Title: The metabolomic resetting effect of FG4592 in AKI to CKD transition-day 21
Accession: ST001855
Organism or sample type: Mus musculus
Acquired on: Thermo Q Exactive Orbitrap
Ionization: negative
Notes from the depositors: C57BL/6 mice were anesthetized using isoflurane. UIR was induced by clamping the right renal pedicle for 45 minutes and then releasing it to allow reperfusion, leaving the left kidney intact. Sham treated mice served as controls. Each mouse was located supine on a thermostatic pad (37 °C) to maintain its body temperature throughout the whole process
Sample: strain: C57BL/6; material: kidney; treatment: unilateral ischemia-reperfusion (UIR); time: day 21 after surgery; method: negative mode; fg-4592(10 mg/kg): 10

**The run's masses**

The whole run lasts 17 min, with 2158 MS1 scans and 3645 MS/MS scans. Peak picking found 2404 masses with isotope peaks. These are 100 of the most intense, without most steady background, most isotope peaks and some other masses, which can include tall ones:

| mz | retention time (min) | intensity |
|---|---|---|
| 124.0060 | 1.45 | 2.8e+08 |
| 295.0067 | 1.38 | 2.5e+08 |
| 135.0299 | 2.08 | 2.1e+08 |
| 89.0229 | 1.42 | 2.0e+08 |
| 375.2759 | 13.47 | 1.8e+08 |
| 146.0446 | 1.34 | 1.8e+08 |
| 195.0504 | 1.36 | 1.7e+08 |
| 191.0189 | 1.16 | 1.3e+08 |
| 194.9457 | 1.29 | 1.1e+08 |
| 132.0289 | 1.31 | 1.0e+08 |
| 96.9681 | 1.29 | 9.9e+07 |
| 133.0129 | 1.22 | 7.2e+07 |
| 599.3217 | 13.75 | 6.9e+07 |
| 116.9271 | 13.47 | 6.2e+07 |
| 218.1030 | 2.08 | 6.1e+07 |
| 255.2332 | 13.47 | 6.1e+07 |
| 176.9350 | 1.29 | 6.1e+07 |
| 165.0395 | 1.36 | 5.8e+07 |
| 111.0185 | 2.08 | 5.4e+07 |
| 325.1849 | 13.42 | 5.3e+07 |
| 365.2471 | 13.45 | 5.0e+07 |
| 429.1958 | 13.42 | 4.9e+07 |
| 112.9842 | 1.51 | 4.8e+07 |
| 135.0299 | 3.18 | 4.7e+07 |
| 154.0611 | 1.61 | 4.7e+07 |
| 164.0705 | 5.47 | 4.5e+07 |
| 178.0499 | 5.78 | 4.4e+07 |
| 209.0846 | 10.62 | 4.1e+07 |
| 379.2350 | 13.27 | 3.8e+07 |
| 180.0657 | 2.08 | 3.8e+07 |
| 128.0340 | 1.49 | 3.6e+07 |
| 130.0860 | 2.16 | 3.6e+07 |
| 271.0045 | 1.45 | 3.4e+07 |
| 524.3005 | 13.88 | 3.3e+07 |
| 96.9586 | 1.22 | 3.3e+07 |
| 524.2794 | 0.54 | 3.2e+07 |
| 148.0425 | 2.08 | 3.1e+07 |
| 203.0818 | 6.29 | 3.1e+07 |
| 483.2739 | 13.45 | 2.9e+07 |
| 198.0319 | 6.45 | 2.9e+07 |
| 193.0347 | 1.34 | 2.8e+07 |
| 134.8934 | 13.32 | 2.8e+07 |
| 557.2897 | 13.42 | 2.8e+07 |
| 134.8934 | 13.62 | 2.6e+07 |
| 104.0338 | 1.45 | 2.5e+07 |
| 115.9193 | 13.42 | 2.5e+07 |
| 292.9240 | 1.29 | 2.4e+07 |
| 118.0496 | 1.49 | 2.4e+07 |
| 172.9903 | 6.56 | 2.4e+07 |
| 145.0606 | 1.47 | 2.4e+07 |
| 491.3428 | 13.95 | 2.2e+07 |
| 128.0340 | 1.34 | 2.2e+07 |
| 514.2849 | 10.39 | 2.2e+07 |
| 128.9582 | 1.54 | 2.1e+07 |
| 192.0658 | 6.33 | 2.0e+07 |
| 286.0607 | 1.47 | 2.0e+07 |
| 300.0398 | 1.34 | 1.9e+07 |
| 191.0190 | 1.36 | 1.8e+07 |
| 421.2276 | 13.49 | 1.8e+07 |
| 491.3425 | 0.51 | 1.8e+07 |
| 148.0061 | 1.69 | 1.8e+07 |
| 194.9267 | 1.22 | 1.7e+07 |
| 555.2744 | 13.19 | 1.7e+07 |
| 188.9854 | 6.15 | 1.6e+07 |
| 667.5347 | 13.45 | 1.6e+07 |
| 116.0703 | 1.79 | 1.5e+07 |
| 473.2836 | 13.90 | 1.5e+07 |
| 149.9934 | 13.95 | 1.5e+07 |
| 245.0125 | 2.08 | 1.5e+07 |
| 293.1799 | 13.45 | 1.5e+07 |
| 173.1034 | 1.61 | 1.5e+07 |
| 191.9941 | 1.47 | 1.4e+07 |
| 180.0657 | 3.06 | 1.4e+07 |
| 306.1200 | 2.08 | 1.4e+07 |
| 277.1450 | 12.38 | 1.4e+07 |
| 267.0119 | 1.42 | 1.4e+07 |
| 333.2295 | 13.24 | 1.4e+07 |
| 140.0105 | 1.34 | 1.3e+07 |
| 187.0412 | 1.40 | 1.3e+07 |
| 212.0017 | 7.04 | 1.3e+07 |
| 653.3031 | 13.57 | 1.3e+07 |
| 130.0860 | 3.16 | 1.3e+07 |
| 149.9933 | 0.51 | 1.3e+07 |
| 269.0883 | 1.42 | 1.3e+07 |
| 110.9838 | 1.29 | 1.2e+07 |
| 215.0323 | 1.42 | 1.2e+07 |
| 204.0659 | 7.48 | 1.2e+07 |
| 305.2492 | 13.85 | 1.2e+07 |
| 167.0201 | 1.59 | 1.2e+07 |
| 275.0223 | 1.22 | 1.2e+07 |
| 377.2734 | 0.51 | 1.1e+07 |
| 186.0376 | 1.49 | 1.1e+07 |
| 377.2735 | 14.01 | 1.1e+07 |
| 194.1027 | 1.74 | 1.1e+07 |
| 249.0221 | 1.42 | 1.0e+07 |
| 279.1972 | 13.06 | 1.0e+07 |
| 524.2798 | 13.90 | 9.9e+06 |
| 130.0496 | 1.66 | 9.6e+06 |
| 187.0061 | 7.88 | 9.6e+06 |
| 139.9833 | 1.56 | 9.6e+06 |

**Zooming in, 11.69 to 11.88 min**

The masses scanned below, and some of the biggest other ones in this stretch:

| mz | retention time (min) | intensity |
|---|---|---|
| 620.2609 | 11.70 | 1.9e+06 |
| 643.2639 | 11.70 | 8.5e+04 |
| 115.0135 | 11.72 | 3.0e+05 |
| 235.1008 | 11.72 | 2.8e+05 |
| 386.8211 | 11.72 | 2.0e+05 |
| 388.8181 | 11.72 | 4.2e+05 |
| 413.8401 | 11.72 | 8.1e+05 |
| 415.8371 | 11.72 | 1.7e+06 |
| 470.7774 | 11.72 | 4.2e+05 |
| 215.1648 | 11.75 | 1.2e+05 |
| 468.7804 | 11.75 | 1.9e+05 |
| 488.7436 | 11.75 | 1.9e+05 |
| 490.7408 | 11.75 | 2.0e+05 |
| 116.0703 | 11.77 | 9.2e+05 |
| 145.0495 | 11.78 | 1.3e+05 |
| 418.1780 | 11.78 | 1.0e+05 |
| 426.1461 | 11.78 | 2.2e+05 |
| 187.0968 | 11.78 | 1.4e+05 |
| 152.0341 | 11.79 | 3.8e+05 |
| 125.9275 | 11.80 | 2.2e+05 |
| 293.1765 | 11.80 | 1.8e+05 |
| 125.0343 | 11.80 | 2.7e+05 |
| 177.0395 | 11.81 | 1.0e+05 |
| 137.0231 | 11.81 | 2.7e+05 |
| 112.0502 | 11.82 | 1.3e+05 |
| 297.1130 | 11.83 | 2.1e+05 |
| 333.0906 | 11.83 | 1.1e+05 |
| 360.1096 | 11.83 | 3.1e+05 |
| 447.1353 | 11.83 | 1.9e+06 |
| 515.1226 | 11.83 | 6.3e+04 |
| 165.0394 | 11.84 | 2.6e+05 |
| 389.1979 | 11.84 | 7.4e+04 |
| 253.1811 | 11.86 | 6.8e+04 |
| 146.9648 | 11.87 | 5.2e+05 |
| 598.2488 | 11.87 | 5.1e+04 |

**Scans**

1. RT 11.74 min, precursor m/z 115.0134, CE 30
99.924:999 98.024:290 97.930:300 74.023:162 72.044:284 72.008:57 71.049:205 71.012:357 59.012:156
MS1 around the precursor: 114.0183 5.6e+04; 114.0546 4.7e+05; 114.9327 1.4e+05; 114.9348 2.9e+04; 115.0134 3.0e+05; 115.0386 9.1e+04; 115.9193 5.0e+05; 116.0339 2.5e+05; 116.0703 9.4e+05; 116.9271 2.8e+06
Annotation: Fragments with one fitting formula: 72.008 C2H2NO2-, 71.012 C3H3O2-, 59.012 C2H3O2-. No confident formula. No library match. The spectrum may be mixed.

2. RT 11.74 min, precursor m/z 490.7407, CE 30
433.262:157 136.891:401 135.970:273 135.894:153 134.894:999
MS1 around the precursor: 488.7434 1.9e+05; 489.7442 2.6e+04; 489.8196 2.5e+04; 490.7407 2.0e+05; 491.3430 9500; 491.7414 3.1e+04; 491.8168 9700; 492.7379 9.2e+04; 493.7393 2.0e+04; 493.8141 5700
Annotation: Likely inorganic or metal-containing ion.

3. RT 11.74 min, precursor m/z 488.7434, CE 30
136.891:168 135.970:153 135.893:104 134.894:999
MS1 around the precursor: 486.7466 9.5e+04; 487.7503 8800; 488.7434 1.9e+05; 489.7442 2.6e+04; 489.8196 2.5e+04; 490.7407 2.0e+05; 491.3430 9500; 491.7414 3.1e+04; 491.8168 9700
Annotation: Likely inorganic or metal-containing ion.

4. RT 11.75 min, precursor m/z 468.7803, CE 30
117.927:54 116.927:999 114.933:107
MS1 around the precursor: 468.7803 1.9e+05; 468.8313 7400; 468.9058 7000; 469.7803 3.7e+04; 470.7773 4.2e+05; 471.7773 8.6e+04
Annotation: Likely inorganic or metal-containing ion.

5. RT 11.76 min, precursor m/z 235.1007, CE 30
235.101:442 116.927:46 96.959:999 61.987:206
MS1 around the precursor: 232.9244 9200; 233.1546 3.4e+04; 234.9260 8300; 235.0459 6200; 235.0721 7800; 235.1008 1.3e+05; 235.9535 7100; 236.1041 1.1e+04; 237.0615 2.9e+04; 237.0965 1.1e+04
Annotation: Ion formula probably C10H19O4S-. A better scan would help confirm this.
Peaks: 235.101 C10H19O4S- (precursor) | 96.959 HO4S-

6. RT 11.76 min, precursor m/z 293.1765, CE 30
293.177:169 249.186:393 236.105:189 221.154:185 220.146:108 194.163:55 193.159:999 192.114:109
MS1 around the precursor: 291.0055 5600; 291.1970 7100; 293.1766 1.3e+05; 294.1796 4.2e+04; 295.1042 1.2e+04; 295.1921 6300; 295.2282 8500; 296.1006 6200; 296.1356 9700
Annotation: Ion C17H25O4-, likely [M-H]- of C17H26O4; structure open.
Peaks: 249.186 C16H25O2- loss of CO2 | 221.154 C14H21O2- loss of C3H4O2 | 193.159 C13H21O-

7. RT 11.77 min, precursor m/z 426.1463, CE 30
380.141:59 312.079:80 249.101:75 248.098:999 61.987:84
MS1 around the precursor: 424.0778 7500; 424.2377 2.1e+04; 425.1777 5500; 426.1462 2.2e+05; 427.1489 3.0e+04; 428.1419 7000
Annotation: Tentative formulas, best first: C22H24N3O4S-, score 0.61. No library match.

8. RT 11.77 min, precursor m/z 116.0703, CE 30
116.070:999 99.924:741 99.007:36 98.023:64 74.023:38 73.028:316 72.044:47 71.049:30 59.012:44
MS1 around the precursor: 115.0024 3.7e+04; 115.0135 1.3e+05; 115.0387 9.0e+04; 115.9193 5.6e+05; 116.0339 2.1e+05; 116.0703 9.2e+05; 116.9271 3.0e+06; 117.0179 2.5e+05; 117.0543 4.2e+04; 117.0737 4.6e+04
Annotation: Ion formula C5H10NO2-; adduct and structure open.

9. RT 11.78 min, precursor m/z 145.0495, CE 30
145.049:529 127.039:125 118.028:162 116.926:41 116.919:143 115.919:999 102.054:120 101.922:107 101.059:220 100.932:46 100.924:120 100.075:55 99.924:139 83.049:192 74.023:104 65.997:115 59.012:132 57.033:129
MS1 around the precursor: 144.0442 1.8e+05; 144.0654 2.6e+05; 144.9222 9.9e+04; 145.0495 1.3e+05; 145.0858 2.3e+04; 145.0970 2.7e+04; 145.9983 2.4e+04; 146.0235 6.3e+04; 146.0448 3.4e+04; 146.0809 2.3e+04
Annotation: Ion formula probably C6H9O4-. The spectrum may be mixed.

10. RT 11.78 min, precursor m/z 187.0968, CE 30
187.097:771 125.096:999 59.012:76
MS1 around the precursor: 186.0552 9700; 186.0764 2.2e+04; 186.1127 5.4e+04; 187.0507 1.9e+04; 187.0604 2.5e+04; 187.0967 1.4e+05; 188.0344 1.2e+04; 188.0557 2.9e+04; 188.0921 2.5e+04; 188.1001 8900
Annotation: [M-H]- of C9H16O4; best candidate, uncertain: Azelaic acid, O=C(O)CCCCCCCC(=O)O.
Structure candidates for C9H16O4 [M-H]-, most likely first: 0.53 Azelaic acid, O=C(O)CCCCCCCC(=O)O | 0.06 3-ethylheptanedioic acid, CCC(CCCC(=O)O)CC(=O)O | 0.05 3,4-dimethylheptanedioic acid, CC(CCC(=O)O)C(C)CC(=O)O | 0.36 something else
Peaks: 187.097 C9H15O4- (precursor) | 125.096 C8H13O- loss of CH2O3 | 59.012 C2H3O2-

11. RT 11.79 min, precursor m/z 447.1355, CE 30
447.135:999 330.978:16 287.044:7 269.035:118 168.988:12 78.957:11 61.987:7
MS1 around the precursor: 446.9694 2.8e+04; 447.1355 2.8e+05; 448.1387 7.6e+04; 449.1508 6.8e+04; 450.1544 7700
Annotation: Tentative formulas, best first: C14H28N2O12P-, score 0.18. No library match.

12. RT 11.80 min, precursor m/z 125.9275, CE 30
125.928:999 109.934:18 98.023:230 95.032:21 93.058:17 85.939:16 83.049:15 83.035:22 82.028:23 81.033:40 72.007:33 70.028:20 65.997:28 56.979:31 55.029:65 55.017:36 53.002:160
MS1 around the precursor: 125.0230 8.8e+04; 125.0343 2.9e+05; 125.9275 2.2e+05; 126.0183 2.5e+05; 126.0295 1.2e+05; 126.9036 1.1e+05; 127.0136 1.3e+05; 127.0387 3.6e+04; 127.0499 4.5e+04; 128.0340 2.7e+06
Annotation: No confident formula. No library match. The spectrum may be mixed.

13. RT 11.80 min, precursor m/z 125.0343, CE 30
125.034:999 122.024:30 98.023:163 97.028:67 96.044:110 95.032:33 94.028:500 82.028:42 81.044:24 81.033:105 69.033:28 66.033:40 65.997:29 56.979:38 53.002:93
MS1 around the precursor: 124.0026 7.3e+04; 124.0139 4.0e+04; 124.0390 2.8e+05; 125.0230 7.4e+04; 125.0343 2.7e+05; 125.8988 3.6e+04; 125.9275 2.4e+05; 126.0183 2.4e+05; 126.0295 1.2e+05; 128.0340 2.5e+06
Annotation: Ion C5H5N2O2-, likely [M-H]- of C5H6N2O2; structure open.

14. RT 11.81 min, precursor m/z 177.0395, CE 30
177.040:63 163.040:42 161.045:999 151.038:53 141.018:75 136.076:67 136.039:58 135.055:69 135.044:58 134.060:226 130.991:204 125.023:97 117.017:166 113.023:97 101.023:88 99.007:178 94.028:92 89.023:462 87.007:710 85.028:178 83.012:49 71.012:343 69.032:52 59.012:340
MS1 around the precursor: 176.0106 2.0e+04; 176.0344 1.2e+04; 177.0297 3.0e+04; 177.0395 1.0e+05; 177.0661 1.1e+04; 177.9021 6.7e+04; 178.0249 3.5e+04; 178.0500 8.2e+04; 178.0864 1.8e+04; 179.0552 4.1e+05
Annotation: Ion formula C6H9O6-; adduct and structure open. A better scan would help confirm this.
Peaks: 177.040 C6H9O6- (precursor) | 141.018 C6H5O4- loss of 2 H2O | 117.017 C4H5O4- loss of C2H4O2 | 113.023 C5H5O3- loss of CH2O2 + H2O | 101.023 C4H5O3- loss of C2H4O3 | 99.007 C4H3O3- loss of C2H6O3 | 89.023 C3H5O3- loss of C3H4O3 | 87.007 C3H3O3- loss of C3H6O3 | 85.028 C4H5O2- loss of C2H4O4 | 83.012 C4H3O2- loss of C2H6O4 | 71.012 C3H3O2- | 69.032 C4H5O- | 59.012 C2H3O2-

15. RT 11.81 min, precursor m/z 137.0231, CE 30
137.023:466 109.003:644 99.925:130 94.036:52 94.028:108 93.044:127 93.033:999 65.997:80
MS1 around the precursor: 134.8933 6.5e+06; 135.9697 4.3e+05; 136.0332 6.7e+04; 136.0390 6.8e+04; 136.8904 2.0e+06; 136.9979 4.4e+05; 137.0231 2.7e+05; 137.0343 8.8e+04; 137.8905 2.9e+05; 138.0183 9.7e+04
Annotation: Ion C7H5O3-, likely [M-H]- of C7H6O3; structure open. The spectrum may be mixed.

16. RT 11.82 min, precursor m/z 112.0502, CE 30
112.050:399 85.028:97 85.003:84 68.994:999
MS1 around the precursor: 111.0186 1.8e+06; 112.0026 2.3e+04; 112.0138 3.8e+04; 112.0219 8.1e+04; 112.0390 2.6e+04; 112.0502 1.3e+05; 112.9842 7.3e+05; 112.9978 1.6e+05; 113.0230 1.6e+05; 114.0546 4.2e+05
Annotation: Ion formula probably C4H6N3O-. The spectrum may be mixed.

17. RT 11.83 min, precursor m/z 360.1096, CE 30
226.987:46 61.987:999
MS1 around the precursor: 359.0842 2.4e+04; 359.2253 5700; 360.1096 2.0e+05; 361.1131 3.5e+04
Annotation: Tentative formulas, best first: C15H22NO7S-, score 0.36. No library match.

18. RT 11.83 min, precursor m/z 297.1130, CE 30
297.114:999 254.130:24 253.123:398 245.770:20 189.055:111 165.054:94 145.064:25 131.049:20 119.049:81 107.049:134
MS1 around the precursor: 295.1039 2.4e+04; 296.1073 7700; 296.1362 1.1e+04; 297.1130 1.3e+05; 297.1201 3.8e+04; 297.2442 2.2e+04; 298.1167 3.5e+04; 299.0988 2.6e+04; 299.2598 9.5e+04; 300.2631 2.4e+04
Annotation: Enterolactone, C18H18O4, [M-H]-, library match (level 2). SMILES O=C1OCC(Cc2cccc(O)c2)C1Cc1cccc(O)c1.
Peaks: 253.123 C17H17O2- loss of CO2 | 189.055 C11H9O3- | 165.054 C9H9O3- | 119.049 C8H7O- | 107.049 C7H7O- (*Cc1cccc(O)c1)

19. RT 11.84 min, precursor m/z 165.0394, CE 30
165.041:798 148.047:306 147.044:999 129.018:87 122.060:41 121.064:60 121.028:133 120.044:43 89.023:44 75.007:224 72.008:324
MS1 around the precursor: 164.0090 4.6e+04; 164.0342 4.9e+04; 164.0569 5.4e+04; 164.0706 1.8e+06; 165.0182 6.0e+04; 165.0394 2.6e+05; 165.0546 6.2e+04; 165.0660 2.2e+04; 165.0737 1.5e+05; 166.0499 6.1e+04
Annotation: Ion formula C5H9O6-; adduct and structure open. The spectrum may be mixed.

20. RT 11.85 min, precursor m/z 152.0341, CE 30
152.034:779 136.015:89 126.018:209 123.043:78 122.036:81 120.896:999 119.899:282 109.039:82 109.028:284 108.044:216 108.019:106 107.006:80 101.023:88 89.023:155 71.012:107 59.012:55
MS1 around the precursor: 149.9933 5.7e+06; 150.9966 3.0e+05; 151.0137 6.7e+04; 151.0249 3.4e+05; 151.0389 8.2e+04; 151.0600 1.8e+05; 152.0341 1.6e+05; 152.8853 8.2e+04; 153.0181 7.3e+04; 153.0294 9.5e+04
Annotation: Ion formula probably C7H6NO3-.

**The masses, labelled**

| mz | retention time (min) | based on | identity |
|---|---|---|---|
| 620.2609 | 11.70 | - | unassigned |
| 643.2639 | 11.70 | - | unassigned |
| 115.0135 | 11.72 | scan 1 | unassigned |
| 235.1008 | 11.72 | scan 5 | tentatively C10H19O4S- |
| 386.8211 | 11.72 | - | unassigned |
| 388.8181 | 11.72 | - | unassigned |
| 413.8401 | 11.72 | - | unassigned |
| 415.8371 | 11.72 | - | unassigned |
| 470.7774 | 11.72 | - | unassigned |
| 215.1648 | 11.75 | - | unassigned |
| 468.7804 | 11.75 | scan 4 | probably an inorganic or metal-containing ion |
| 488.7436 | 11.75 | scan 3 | probably an inorganic or metal-containing ion |
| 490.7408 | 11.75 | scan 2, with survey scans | probably an isotope peak of 488.7436 |
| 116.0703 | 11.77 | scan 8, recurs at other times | probably C5H10NO2- (perhaps background, or a peak's tail) |
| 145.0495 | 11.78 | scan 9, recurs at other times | tentatively C6H9O4- (the spectrum may be mixed) (perhaps background, or a peak's tail) |
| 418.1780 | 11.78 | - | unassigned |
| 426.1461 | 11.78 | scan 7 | unassigned |
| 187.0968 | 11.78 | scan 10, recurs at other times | tentatively Azelaic acid, C9H16O4 [M-H]- (perhaps background, or a peak's tail) |
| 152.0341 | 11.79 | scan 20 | tentatively C7H6NO3- |
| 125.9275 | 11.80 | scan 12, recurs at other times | unassigned (perhaps background, or a peak's tail) |
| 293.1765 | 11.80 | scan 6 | probably C17H26O4 [M-H]- |
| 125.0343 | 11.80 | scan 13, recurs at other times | probably C5H6N2O2 [M-H]- (perhaps background, or a peak's tail) |
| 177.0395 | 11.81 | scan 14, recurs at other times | probably C6H9O6- (perhaps background, or a peak's tail) |
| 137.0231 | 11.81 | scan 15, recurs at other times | probably C7H6O3 [M-H]- (the spectrum may be mixed) (perhaps background, or a peak's tail) |
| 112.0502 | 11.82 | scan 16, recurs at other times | tentatively C4H6N3O- (the spectrum may be mixed) (perhaps background, or a peak's tail) |
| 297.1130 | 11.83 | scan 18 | putatively Enterolactone, C18H18O4 [M-H]- |
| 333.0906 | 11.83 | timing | probably [M+Cl]- of the molecule that gives 297.1130 (putatively Enterolactone) |
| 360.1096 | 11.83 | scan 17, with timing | probably [M+NO3]- of the molecule that gives 297.1130 (putatively Enterolactone) |
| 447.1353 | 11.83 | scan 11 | unassigned |
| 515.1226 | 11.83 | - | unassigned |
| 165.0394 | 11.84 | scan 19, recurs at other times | probably C5H9O6- (the spectrum may be mixed) (perhaps background, or a peak's tail) |
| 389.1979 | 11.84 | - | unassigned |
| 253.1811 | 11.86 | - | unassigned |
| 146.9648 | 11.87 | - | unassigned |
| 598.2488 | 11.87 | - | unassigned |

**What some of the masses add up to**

- At 11.83 min, 3 masses probably come from one molecule, putatively Enterolactone (C18H18O4): 297.1130 [M-H]-, 333.0906 [M+Cl]- and 360.1096 [M+NO3]-.